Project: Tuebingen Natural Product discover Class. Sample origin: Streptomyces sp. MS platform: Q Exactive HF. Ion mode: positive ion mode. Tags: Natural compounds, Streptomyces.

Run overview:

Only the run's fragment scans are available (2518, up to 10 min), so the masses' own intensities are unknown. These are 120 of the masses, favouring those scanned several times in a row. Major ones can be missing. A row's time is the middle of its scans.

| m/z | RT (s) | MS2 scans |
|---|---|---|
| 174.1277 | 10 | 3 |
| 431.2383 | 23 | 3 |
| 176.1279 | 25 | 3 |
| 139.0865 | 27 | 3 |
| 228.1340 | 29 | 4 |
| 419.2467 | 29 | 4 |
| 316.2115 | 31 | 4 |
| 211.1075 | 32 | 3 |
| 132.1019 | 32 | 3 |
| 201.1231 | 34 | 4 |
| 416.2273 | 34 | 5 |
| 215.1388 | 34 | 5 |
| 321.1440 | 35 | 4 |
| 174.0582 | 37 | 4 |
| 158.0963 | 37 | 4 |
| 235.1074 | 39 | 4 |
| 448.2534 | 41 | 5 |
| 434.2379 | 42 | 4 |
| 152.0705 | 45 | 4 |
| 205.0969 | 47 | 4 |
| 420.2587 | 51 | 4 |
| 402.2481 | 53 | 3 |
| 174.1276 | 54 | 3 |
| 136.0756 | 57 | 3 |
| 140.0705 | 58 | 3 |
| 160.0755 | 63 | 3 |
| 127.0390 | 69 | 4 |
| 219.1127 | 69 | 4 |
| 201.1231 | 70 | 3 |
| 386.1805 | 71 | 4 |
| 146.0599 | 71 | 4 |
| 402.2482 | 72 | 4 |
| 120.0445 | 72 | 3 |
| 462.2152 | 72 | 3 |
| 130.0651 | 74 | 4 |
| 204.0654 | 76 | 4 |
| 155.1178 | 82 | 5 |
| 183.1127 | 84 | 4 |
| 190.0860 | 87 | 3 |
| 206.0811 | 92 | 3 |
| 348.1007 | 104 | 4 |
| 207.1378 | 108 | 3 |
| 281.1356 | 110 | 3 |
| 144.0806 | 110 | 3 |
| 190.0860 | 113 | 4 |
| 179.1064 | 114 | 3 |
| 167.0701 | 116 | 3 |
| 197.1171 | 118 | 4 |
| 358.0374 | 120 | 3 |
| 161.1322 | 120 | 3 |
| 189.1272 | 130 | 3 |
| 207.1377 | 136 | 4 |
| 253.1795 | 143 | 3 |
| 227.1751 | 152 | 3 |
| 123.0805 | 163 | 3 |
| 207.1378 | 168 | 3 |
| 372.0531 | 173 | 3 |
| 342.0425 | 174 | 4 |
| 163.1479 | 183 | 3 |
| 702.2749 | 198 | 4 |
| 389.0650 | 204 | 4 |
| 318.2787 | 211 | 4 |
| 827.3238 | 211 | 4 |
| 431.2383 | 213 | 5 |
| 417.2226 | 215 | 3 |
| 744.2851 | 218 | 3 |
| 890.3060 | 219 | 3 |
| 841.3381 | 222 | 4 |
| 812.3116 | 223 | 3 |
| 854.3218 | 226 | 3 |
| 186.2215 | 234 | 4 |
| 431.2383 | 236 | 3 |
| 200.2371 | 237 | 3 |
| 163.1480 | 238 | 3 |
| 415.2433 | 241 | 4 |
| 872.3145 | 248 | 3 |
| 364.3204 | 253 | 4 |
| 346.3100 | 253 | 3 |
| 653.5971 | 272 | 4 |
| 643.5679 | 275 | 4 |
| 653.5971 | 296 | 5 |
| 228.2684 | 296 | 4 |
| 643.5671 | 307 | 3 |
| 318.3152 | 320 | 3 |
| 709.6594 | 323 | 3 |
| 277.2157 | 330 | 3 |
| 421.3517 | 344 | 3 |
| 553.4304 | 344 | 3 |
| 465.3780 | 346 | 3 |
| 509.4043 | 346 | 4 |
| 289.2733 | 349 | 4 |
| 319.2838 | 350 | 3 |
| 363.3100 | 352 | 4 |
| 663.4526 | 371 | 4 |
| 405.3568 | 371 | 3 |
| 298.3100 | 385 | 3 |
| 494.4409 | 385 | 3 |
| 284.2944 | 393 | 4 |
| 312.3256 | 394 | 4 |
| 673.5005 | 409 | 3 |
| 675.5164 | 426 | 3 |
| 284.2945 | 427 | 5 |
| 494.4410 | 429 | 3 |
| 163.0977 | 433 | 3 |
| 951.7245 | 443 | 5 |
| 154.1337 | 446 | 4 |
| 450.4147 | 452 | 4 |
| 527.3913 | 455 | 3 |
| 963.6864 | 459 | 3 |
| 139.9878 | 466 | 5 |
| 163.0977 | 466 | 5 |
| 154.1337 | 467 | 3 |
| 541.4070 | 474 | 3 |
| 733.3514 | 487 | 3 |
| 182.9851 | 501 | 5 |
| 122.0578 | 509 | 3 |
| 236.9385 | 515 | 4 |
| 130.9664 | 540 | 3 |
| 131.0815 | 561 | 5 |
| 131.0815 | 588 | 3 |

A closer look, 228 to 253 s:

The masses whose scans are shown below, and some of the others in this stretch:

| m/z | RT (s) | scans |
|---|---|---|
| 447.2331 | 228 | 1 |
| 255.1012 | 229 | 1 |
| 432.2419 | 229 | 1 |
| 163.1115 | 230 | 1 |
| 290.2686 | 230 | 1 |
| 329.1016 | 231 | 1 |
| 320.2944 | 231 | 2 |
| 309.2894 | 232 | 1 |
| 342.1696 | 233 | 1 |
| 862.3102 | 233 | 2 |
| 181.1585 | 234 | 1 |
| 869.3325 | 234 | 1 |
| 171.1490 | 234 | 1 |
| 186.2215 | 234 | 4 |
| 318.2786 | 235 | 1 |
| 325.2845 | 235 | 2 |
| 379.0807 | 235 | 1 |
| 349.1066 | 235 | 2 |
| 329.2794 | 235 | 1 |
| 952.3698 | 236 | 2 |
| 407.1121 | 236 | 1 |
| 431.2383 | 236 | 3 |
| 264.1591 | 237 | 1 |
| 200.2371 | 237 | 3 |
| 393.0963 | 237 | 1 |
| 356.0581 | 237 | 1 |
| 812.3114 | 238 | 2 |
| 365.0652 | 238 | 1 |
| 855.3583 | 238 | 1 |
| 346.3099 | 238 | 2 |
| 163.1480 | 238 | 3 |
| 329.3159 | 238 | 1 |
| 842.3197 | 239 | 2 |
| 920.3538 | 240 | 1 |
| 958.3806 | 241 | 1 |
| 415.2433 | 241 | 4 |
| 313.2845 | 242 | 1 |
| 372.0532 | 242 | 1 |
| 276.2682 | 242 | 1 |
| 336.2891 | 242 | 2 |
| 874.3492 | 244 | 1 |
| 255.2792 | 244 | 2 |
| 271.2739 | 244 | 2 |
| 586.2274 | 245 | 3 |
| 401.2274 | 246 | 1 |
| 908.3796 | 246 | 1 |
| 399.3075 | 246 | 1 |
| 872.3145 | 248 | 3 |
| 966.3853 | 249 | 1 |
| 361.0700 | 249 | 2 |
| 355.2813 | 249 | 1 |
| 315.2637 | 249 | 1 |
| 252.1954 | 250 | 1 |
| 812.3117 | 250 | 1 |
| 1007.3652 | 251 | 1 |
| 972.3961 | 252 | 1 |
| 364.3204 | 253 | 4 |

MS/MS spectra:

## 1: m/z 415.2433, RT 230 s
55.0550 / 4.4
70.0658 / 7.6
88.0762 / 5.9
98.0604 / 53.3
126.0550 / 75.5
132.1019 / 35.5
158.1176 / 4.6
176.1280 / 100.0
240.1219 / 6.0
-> Candidate ion formulas, none certain: C20H35N2O7+, score 0.62. Under C20H35N2O7+: fragments: 176.1280 C8H18NO3+, 158.1176 C8H16NO2+, 132.1019 C6H14NO2+, 126.0550 C6H8NO2+, 98.0604 C5H8NO+, 88.0762 C4H10NO+, 70.0658 C4H8N+, 55.0550 C4H7+. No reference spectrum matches.

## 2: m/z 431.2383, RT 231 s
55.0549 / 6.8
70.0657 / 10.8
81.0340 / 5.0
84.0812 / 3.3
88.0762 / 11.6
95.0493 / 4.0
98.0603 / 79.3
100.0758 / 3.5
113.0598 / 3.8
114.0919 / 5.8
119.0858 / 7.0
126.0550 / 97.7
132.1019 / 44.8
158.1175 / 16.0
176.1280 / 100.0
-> Candidate ion formulas, none certain: C20H35N2O8+, score 0.63. Under C20H35N2O8+: fragment formulas: 176.1280 C8H18NO3+, 158.1175 C8H16NO2+, 132.1019 C6H14NO2+, 126.0550 C6H8NO2+, 119.0858 C9H11+, 114.0919 C6H12NO+, 98.0603 C5H8NO+, 95.0493 C6H7O+, 88.0762 C4H10NO+, 81.0340 C5H5O+, 70.0657 C4H8N+, 55.0549 C4H7+. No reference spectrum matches.

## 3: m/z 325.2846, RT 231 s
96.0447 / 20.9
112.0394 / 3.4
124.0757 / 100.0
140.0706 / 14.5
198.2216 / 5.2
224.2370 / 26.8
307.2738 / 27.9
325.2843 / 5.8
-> Composition C19H37N2O2+; not identified further.
Annotated peaks: 96.0447 = C5H6NO+; 124.0757 = C7H10NO+; 140.0706 = C7H10NO2+; 198.2216 = C13H28N+; 224.2370 = C15H30N+; 307.2738 = C19H35N2O+ (H2O lost); 325.2843 = precursor

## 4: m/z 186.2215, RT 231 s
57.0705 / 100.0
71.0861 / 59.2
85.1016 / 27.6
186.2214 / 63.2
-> Composition C12H28N+; not identified further.
Annotated peaks: 57.0705 = C4H9+; 71.0861 = C5H11+; 85.1016 = C6H13+; 186.2214 = precursor

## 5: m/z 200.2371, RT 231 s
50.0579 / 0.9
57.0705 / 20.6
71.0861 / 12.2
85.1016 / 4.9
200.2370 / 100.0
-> Composition C13H30N+; not identified further.
Annotated peaks: 57.0705 = C4H9+; 71.0861 = C5H11+; 85.1016 = C6H13+; 200.2370 = precursor

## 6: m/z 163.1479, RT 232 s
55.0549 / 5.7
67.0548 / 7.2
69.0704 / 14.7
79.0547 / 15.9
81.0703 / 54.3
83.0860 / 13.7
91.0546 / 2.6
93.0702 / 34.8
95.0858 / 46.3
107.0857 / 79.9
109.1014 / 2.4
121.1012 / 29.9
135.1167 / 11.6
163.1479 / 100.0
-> Composition C12H19+; not identified further.
Annotated peaks: 55.0549 = C4H7+; 67.0548 = C5H7+ (C7H12 lost); 69.0704 = C5H9+ (C7H10 lost); 79.0547 = C6H7+ (C6H12 lost); 81.0703 = C6H9+ (C6H10 lost); 83.0860 = C6H11+ (C6H8 lost); 93.0702 = C7H9+ (C5H10 lost); 95.0858 = C7H11+ (C5H8 lost); 107.0857 = C8H11+ (C4H8 lost); 121.1012 = C9H13+ (C3H6 lost); 135.1167 = C10H15+ (C2H4 lost); 163.1479 = precursor

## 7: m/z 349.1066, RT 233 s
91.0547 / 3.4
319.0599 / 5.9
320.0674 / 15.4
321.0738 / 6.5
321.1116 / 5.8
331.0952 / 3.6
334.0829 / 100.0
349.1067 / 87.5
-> Composition C21H17O5+; not identified further. May be an in-source fragment.

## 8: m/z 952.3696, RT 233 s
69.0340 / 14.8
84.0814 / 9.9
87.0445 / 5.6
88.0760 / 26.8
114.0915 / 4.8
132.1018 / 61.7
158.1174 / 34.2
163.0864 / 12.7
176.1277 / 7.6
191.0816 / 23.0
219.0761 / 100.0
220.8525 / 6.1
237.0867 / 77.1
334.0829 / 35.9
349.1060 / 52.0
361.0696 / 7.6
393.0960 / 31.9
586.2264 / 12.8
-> Low-mass fragments fit 163.0864 C9H11N2O+, 158.1174 C8H16NO2+, 132.1018 C6H14NO2+, 88.0760 C4H10NO+, 87.0445 C4H7O2+, 69.0340 C4H5O+. No formula scored well. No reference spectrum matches.

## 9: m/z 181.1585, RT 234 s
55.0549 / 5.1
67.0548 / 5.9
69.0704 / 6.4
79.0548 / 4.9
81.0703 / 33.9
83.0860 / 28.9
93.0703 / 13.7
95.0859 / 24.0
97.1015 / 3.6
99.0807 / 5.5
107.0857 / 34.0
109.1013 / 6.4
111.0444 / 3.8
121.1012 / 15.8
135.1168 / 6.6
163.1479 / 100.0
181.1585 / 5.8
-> Composition C12H21O+; not identified further.
Annotated peaks: 55.0549 = C4H7+; 67.0548 = C5H7+; 69.0704 = C5H9+; 79.0548 = C6H7+; 81.0703 = C6H9+; 83.0860 = C6H11+ (C6H10O lost); 93.0703 = C7H9+ (C5H12O lost); 95.0859 = C7H11+ (C5H10O lost); 99.0807 = C6H11O+ (C6H10 lost); 107.0857 = C8H11+ (C4H10O lost); 109.1013 = C8H13+ (C4H8O lost); 121.1012 = C9H13+ (C3H8O lost); 135.1168 = C10H15+ (C2H6O lost); 163.1479 = C12H19+ (H2O lost); 181.1585 = precursor

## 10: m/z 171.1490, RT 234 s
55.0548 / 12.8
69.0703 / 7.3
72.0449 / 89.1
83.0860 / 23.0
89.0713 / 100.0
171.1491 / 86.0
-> Likely formula C9H18N2O ([M+H]+, ion C9H19N2O+).
Chance of each structure for C9H18N2O [M+H]+: 3-Cyclohexyl-1,1-dimethylurea, CN(C)C(=O)NC1CCCCC1: 0.28; something else: 0.72
Annotated peaks: 55.0548 = C4H7+; 69.0703 = C5H9+; 72.0449 = C3H6NO+ (C6H13N lost); 83.0860 = C6H11+ (C3H8N2O lost); 89.0713 = C3H9N2O+ (C6H10 lost); 171.1491 = precursor

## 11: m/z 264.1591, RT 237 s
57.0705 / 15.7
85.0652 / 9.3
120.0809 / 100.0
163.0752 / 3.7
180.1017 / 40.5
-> Likely formula C15H21NO3 ([M+H]+, ion C15H22NO3+).
Annotated peaks: 57.0705 = C4H9+; 85.0652 = C5H9O+; 120.0809 = C8H10N+; 180.1017 = C10H14NO2+ (C5H8O lost)

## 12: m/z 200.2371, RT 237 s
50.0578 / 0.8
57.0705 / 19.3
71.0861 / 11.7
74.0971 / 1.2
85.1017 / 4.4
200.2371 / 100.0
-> Composition C13H30N+; not identified further.
Annotated peaks: 57.0705 = C4H9+; 71.0861 = C5H11+; 74.0971 = C4H12N+; 85.1017 = C6H13+; 200.2371 = precursor

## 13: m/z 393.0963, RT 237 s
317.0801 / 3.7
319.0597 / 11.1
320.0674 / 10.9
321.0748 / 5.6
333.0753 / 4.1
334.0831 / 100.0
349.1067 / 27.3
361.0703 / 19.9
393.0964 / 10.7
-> Composition C22H17O7+; not identified further. May be an in-source fragment.
Annotated peaks: 319.0597 = C19H11O5+ (C3H6O2 lost); 320.0674 = C19H12O5+•; 333.0753 = C20H13O5+ (C2H4O2 lost); 334.0831 = C20H14O5+•; 349.1067 = C21H17O5+ (CO2 lost); 361.0703 = C21H13O6+ (CH4O lost); 393.0964 = precursor

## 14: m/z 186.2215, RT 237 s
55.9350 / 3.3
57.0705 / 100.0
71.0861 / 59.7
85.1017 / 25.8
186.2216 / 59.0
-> Composition C12H28N+; not identified further.
Annotated peaks: 57.0705 = C4H9+; 71.0861 = C5H11+; 85.1017 = C6H13+; 186.2216 = precursor

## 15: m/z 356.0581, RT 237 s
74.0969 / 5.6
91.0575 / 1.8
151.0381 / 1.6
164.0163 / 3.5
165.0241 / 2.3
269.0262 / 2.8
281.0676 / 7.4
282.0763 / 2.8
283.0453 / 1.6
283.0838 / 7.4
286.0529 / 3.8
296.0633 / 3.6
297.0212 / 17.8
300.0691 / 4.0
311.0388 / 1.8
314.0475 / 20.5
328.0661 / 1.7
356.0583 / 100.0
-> Precursor loses C2H2O to 314.0475. Low-mass fragments fit 74.0969 C4H12N+. No formula scored well. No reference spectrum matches.

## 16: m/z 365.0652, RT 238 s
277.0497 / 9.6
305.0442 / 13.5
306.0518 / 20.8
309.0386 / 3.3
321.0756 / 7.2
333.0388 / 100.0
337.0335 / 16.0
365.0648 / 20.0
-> Composition C20H13O7+; not identified further.
Annotated peaks: 277.0497 = C17H9O4+ (C3H4O3 lost); 306.0518 = C18H10O5+•; 321.0756 = C19H13O5+ (CO2 lost); 365.0648 = precursor

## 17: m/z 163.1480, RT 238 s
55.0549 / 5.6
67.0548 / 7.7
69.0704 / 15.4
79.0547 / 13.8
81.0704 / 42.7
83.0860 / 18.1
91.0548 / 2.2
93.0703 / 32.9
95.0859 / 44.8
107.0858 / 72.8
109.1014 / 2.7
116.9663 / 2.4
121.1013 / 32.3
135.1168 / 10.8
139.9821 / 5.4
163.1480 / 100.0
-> Composition C12H19+; not identified further.
Annotated peaks: 55.0549 = C4H7+; 67.0548 = C5H7+ (C7H12 lost); 69.0704 = C5H9+ (C7H10 lost); 79.0547 = C6H7+ (C6H12 lost); 81.0704 = C6H9+ (C6H10 lost); 83.0860 = C6H11+ (C6H8 lost); 93.0703 = C7H9+ (C5H10 lost); 95.0859 = C7H11+ (C5H8 lost); 107.0858 = C8H11+ (C4H8 lost); 121.1013 = C9H13+ (C3H6 lost); 135.1168 = C10H15+ (C2H4 lost); 163.1480 = precursor

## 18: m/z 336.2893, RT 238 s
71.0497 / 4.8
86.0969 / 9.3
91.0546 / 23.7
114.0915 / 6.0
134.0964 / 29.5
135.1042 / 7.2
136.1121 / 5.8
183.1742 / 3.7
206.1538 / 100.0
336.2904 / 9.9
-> Composition C21H38NO2+; not identified further. Likely class: Benzene and substituted derivatives.
Annotated peaks: 71.0497 = C4H7O+; 86.0969 = C5H12N+; 91.0546 = C7H7+; 114.0915 = C6H12NO+; 134.0964 = C9H12N+; 136.1121 = C9H14N+; 206.1538 = C13H20NO+; 336.2904 = precursor

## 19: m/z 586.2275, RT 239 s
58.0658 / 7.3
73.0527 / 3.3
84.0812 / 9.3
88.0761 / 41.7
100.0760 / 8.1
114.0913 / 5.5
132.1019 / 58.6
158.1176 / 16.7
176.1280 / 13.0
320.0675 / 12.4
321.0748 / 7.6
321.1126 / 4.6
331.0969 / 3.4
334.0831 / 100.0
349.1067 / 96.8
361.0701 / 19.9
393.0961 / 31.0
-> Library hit: Pyrromycin; C30H35NO11; [M+H]+; CCC1(O)CC(OC2CC(N(C)C)C(O)C(C)O2)c2c(cc3c(c2O)C(=O)c2c(O)ccc(O)c2C3=O)C1C(=O)OC.
Annotated peaks: 58.0658 = C3H8N+; 84.0812 = C5H10N+; 88.0761 = C4H10NO+; 100.0760 = C5H10NO+; 114.0913 = C6H12NO+; 132.1019 = C6H14NO2+; 158.1176 = C8H16NO2+; 176.1280 = C8H18NO3+; 320.0675 = C19H12O5+•; 321.1126 = C20H17O4+; 331.0969 = C21H15O4+; 334.0831 = C20H14O5+•; 349.1067 = C21H17O5+

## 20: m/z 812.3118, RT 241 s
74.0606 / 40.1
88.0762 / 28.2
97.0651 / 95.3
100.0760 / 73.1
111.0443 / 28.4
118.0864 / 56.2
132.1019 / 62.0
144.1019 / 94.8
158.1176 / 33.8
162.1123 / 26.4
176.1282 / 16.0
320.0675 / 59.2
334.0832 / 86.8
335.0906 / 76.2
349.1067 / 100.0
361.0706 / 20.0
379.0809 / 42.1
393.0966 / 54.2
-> Likely formula C41H49NO16 ([M+H]+, ion C41H50NO16+).
Annotated peaks: 74.0606 = C3H8NO+; 88.0762 = C4H10NO+; 97.0651 = C6H9O+; 100.0760 = C5H10NO+; 111.0443 = C6H7O2+; 118.0864 = C5H12NO2+; 132.1019 = C6H14NO2+; 144.1019 = C7H14NO2+; 158.1176 = C8H16NO2+; 162.1123 = C7H16NO3+; 176.1282 = C8H18NO3+; 320.0675 = C19H12O5+•; 334.0832 = C20H14O5+•; 349.1067 = C21H17O5+; 361.0706 = C21H13O6+; 379.0809 = C21H15O7+; 393.0966 = C22H17O7+

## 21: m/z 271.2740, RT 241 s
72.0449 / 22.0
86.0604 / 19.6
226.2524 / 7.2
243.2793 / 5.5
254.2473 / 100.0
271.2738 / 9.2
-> Composition C16H35N2O+; not identified further.
Annotated peaks: 72.0449 = C3H6NO+; 86.0604 = C4H8NO+; 226.2524 = C15H32N+ (CH3NO lost); 243.2793 = C15H35N2+ (CO lost); 254.2473 = C16H32NO+ (NH3 lost); 271.2738 = precursor

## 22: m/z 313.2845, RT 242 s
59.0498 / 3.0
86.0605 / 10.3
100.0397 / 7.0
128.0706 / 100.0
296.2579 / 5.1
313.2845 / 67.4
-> Composition C18H37N2O2+; not identified further.
Annotated peaks: 86.0605 = C4H8NO+; 100.0397 = C4H6NO2+; 128.0706 = C6H10NO2+; 296.2579 = C18H34NO2+ (NH3 lost); 313.2845 = precursor

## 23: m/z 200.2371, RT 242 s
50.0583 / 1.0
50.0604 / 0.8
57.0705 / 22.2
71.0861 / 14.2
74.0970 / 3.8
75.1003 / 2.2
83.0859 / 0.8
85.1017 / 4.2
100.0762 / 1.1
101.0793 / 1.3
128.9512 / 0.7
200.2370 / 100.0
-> Composition C13H30N+; not identified further. Likely class: Organonitrogen compounds.
Annotated peaks: 57.0705 = C4H9+; 71.0861 = C5H11+; 74.0970 = C4H12N+; 85.1017 = C6H13+; 200.2370 = precursor

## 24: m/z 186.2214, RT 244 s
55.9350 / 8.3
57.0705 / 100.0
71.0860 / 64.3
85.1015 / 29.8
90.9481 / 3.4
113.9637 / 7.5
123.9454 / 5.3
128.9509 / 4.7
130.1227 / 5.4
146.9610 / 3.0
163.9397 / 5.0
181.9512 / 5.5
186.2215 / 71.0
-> Composition C12H28N+; not identified further.
Annotated peaks: 57.0705 = C4H9+; 71.0860 = C5H11+; 85.1015 = C6H13+; 186.2215 = precursor

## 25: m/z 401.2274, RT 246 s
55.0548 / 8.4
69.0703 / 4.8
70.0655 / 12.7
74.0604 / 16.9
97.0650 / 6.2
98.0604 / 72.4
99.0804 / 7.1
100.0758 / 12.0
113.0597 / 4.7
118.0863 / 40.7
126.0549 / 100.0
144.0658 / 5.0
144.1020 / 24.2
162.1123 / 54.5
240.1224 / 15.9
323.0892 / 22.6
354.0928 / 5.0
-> Candidate ion formulas, none certain: C19H33N2O7+, score 0.67. The first would be C19H32N2O7 as [M+H]+. Under C19H33N2O7+: peaks explained: 240.1224 C12H18NO4+, 162.1123 C7H16NO3+, 144.1020 C7H14NO2+, 144.0658 C6H10NO3+, 126.0549 C6H8NO2+, 118.0863 C5H12NO2+, 113.0597 C6H9O2+, 100.0758 C5H10NO+, 99.0804 C6H11O+, 98.0604 C5H8NO+, 97.0650 C6H9O+, 74.0604 C3H8NO+, 70.0655 C4H8N+, 69.0703 C5H9+, 55.0548 C4H7+. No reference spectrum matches.

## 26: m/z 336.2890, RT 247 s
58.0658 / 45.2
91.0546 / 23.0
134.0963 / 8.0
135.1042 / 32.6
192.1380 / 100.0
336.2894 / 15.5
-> Composition C21H38NO2+; not identified further.
Annotated peaks: 58.0658 = C3H8N+; 91.0546 = C7H7+; 134.0963 = C9H12N+; 135.1042 = C9H13N+•; 192.1380 = C12H18NO+; 336.2894 = precursor

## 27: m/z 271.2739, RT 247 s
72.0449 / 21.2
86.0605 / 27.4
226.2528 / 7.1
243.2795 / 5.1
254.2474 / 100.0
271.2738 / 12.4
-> Composition C16H35N2O+; not identified further.
Annotated peaks: 72.0449 = C3H6NO+; 86.0605 = C4H8NO+; 226.2528 = C15H32N+ (CH3NO lost); 243.2795 = C15H35N2+ (CO lost); 254.2474 = C16H32NO+ (NH3 lost); 271.2738 = precursor

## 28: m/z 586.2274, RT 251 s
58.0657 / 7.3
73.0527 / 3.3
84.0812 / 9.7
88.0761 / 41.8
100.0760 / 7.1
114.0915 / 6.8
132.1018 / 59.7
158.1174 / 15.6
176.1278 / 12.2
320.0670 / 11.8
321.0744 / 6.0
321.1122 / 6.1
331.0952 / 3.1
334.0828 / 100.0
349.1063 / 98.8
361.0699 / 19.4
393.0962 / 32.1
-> Composition C30H36NO11+; not identified further.

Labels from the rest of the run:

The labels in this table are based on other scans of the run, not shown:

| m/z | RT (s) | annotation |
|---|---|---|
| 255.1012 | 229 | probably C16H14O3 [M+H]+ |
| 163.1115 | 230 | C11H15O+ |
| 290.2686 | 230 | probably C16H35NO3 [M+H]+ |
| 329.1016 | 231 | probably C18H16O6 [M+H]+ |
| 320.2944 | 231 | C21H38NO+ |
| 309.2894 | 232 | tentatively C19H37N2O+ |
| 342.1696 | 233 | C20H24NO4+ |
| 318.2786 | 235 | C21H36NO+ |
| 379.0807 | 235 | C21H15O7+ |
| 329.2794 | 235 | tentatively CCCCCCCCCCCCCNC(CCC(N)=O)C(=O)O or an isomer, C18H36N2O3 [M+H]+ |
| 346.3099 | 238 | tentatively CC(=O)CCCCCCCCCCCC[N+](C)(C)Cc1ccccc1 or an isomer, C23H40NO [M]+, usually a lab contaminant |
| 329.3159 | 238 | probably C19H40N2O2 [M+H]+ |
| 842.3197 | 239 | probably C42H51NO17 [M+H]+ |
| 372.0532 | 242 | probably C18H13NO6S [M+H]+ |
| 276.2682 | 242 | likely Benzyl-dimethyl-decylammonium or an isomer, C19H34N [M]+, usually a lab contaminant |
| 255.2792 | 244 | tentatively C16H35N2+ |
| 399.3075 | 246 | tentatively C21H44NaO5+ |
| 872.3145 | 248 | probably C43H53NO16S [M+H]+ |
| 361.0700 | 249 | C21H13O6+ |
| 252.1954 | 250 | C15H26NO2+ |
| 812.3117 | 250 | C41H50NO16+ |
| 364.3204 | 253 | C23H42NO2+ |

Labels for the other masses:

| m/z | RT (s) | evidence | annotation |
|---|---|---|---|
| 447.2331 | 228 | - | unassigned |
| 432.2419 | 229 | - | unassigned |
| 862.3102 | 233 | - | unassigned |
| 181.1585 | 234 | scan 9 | C12H21O+ |
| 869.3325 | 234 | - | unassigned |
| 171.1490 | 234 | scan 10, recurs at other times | probably C9H18N2O [M+H]+ (perhaps background, or a peak's tail) |
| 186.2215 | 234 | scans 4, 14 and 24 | C12H28N+ |
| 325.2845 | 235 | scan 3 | C19H37N2O2+ |
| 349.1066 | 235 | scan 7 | probably C21H17O5+ |
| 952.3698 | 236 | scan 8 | unassigned |
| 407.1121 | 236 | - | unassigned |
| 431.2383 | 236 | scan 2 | unassigned |
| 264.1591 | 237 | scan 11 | probably C15H21NO3 [M+H]+ |
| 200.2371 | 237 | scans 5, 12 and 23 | C13H30N+ |
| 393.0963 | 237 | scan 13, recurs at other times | C22H17O7+ (perhaps background, or a peak's tail) |
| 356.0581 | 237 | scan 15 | unassigned |
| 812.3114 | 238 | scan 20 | probably C41H49NO16 [M+H]+ |
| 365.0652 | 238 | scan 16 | C20H13O7+ |
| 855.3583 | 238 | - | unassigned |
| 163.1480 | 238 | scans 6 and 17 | C12H19+ |
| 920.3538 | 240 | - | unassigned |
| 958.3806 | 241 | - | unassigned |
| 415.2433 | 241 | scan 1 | unassigned |
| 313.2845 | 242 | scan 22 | C18H37N2O2+ |
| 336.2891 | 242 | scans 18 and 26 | C21H38NO2+ |
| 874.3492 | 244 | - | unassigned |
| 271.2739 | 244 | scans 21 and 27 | C16H35N2O+ |
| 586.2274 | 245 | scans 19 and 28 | putatively Pyrromycin, C30H35NO11 [M+H]+ |
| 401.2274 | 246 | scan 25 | unassigned |
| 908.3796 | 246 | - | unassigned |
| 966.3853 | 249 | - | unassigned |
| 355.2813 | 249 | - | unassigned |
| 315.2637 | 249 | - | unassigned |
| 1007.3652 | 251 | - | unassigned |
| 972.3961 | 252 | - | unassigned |